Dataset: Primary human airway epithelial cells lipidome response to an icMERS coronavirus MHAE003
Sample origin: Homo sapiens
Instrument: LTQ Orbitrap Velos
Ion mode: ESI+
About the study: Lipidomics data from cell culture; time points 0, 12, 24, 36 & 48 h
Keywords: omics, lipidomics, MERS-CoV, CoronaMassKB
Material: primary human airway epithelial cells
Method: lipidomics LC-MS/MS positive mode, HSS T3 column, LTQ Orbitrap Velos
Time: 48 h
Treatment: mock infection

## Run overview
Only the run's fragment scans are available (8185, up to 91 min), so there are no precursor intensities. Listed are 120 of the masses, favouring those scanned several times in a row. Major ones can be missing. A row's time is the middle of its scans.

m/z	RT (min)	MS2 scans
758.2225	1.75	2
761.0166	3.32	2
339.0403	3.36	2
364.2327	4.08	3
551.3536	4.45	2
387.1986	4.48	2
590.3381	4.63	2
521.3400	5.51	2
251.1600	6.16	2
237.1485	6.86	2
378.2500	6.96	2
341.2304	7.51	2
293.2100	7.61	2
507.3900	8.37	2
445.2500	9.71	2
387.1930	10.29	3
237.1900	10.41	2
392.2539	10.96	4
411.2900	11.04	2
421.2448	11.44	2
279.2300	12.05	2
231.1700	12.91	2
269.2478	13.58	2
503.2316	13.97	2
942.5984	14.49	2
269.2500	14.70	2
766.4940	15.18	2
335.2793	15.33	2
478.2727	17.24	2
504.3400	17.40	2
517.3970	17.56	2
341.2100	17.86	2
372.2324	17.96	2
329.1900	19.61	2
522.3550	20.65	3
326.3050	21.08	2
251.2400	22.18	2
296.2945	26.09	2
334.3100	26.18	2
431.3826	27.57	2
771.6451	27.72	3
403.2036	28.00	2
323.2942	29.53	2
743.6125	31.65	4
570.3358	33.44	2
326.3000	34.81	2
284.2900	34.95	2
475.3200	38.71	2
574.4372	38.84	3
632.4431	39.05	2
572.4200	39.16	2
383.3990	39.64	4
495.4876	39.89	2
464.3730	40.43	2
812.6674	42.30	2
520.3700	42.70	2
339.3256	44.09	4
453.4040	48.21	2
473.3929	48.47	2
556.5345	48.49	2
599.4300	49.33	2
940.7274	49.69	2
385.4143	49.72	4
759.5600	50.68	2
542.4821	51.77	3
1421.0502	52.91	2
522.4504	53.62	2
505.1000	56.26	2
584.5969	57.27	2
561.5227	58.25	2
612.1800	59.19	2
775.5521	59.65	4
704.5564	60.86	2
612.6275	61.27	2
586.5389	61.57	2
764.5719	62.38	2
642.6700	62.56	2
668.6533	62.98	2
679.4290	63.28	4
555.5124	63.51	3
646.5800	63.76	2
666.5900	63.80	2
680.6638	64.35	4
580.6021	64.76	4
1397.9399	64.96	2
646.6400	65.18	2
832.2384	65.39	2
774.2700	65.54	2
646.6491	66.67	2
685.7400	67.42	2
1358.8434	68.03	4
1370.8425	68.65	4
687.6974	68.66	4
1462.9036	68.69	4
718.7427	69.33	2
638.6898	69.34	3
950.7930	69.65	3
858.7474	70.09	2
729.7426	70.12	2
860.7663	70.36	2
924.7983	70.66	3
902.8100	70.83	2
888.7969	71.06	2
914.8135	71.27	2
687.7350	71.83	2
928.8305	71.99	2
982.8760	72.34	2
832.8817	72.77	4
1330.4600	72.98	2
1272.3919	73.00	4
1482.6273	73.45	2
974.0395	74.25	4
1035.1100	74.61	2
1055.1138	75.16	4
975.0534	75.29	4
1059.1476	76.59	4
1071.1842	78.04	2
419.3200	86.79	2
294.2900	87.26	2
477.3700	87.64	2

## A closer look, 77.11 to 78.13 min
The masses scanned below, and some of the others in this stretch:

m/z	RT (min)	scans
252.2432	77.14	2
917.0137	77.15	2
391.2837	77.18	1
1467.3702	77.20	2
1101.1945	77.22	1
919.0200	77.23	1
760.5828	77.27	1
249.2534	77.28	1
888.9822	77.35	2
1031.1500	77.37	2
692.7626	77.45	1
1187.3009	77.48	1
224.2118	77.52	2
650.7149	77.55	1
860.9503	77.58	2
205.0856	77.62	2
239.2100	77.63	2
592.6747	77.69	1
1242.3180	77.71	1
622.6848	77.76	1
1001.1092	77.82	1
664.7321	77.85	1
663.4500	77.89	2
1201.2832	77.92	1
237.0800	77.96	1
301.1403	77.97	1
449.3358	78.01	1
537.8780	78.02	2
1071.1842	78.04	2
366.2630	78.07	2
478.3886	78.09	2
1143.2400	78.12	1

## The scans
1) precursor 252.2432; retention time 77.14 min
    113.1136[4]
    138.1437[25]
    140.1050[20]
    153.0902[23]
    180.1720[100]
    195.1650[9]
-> Composition C15H30N3+; not identified further. A better scan would help confirm this. Some main peaks are unassigned, so the spectrum may be mixed.

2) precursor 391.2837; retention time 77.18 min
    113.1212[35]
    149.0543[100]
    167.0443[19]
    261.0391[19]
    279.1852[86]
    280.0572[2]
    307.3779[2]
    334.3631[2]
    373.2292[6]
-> Best ion formula, uncertain: C24H39O4+. A better scan would help confirm this. Some main peaks are unassigned, so the spectrum may be mixed.

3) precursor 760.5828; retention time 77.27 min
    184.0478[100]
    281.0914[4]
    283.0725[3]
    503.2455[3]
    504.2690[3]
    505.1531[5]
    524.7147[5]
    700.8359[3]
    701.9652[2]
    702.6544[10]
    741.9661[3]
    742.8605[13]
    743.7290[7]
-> Best ion formula, uncertain: C42H83NO8P+. A better scan would help confirm this.

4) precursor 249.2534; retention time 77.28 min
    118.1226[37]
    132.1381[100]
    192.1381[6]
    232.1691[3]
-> Fragments with one fitting formula: 132.1381 C7H18NO+, 118.1226 C6H16NO+.

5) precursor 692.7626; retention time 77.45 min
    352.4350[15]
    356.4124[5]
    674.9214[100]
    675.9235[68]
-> Likely inorganic or metal-containing ion. Estimated probability 0.80.

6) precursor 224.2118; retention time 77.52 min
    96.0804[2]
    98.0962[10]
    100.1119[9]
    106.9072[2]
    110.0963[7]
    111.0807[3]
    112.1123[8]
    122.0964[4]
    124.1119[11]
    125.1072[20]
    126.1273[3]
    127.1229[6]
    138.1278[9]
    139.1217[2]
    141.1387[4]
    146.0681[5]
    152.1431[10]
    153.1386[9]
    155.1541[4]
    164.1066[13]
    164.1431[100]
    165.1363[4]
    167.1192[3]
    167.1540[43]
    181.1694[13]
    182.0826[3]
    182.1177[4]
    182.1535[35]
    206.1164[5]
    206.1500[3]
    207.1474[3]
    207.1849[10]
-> Ion C13H26N3+, likely [M+H]+ of C13H25N3; structure open. Estimated probability 0.87.
Chance of each structure for C13H25N3 [M+H]+:
  CC(C)C1N2CC3(C)CN1CC(C)(C2)C3N 11%
  not listed 89%
Peak formulas, by exact mass:
  207.1849 = C13H23N2+ (NH3 lost)
  181.1694 = C11H21N2+ (C2H5N lost)
  167.1540 = C10H19N2+ (C3H7N lost)
  164.1431 = C11H18N+ (C2H8N2 lost)
  155.1541 = C9H19N2+ (C4H7N lost)
  153.1386 = C9H17N2+ (C4H9N lost)
  152.1431 = C10H18N+ (C3H8N2 lost)
  141.1387 = C8H17N2+ (C5H9N lost)
  138.1278 = C9H16N+ (C4H10N2 lost)
  127.1229 = C7H15N2+ (C6H11N lost)
  125.1072 = C7H13N2+ (C6H13N lost)
  124.1119 = C8H14N+ (C5H12N2 lost)
  112.1123 = C7H14N+ (C6H12N2 lost)
  110.0963 = C7H12N+ (C6H14N2 lost)
  100.1119 = C6H14N+ (C7H12N2 lost)
  98.0962 = C6H12N+ (C7H14N2 lost)

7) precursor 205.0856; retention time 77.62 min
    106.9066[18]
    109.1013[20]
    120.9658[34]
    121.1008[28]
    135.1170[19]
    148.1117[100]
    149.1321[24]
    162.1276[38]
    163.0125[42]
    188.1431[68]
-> Best ion formula, uncertain: C12H13O3+. A better scan would help confirm this.

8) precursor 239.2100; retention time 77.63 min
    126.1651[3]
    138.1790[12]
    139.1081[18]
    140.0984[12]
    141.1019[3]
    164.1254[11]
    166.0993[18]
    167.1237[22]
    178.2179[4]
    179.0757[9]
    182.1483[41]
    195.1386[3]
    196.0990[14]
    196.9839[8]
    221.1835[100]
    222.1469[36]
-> Composition C14H27N2O+; not identified further. A better scan would help confirm this. Some main peaks are unassigned, so the spectrum may be mixed.

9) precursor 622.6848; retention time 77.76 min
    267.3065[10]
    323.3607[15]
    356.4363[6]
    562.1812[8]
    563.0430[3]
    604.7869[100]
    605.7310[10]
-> Best ion formula, uncertain: C42H88NO+.

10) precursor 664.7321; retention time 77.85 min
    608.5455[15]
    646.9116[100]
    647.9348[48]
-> Likely inorganic or metal-containing ion. Estimated probability 0.80.

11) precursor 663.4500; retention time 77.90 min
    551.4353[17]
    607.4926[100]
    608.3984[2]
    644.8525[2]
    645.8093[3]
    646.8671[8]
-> Best ion formula, uncertain: C42H64O4P+. A better scan would help confirm this. Some main peaks are unassigned, so the spectrum may be mixed.

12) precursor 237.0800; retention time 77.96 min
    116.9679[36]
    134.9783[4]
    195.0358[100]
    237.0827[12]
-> Likely inorganic or metal-containing ion. Estimated probability 0.93.

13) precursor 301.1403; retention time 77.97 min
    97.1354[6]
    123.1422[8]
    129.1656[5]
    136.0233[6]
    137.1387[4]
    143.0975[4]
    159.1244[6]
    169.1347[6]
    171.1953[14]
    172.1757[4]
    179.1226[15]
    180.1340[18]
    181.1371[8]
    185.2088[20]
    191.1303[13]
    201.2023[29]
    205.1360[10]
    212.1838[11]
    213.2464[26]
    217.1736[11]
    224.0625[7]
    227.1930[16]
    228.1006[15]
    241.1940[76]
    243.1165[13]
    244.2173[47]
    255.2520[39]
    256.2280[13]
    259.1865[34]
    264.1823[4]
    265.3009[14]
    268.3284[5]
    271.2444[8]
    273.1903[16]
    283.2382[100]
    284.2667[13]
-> Best ion formula, uncertain: C16H22NaO4+. This ion alone may not settle the call.

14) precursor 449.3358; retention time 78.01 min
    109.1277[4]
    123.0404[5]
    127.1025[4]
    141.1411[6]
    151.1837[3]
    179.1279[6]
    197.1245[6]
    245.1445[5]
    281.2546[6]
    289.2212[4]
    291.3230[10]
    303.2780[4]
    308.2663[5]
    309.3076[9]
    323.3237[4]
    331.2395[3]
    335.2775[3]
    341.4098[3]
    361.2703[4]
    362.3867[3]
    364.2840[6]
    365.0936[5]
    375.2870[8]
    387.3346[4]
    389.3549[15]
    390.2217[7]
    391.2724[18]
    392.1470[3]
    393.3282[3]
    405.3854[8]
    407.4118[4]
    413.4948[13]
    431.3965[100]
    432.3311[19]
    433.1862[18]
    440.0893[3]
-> Best ion formula, uncertain: C26H45N2O4+. A better scan would help confirm this.

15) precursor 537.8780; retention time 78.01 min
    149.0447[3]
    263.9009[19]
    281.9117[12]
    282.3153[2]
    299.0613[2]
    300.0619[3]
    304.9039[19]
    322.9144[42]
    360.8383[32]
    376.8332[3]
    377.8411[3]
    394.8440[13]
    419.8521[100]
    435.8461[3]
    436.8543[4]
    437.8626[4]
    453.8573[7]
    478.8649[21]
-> Likely inorganic or metal-containing ion. Estimated probability 0.80.

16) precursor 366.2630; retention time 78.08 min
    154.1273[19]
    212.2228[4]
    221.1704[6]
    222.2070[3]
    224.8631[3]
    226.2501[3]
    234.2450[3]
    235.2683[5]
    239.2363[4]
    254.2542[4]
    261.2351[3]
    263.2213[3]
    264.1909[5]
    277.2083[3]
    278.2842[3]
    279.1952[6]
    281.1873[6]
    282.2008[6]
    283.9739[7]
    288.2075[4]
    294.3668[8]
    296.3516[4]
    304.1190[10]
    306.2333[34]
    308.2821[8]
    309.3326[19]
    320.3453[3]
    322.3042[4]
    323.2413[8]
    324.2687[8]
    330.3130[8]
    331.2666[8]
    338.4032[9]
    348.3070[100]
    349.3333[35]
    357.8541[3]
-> Best ion formula, uncertain: C21H36NO4+. A better scan would help confirm this. Some main peaks are unassigned, so the spectrum may be mixed.

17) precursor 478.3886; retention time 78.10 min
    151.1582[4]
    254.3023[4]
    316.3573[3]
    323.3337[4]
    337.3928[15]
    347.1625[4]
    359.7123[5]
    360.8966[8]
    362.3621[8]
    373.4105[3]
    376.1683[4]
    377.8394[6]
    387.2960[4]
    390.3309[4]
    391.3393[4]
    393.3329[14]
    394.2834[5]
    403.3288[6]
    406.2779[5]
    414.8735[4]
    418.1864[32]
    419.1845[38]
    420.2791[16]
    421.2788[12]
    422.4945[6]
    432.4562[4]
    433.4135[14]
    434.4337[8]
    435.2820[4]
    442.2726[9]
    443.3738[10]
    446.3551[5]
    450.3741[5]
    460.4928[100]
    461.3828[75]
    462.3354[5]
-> Best ion formula, uncertain: C29H52NO4+.

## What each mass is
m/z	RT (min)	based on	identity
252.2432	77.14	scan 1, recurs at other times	probably C15H30N3+ (the spectrum may be mixed) (perhaps background, or a peak's tail)
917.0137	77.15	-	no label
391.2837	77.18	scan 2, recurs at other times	tentatively C24H39O4+ (the spectrum may be mixed) (perhaps background, or a peak's tail)
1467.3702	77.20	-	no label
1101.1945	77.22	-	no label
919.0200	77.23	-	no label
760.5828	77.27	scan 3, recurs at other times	tentatively C42H83NO8P+ (perhaps background, or a peak's tail)
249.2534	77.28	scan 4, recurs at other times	no label (perhaps background, or a peak's tail)
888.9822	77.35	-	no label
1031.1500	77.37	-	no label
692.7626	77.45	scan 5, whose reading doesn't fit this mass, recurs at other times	no label (perhaps background, or a peak's tail)
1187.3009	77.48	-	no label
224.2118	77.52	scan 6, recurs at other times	probably C13H25N3 [M+H]+ (perhaps background, or a peak's tail)
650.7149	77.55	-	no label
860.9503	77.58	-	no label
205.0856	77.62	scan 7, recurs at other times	tentatively C12H13O3+ (perhaps background, or a peak's tail)
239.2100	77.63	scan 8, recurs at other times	probably C14H27N2O+ (the spectrum may be mixed) (perhaps background, or a peak's tail)
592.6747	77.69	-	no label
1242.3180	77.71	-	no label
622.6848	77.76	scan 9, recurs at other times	tentatively C42H88NO+ (perhaps background, or a peak's tail)
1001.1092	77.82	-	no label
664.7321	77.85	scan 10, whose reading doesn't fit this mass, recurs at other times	no label (perhaps background, or a peak's tail)
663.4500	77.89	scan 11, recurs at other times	tentatively C42H64O4P+ (the spectrum may be mixed) (perhaps background, or a peak's tail)
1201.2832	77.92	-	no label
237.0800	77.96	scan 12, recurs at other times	probably an inorganic or metal-containing ion (perhaps background, or a peak's tail)
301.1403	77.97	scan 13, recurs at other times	tentatively C16H22NaO4+ (perhaps background, or a peak's tail)
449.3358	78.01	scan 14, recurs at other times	tentatively C26H45N2O4+ (perhaps background, or a peak's tail)
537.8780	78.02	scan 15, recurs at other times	probably an inorganic or metal-containing ion (perhaps background, or a peak's tail)
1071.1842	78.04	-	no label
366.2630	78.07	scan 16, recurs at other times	tentatively C21H36NO4+ (the spectrum may be mixed) (perhaps background, or a peak's tail)
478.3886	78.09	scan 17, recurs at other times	tentatively C29H52NO4+ (perhaps background, or a peak's tail)
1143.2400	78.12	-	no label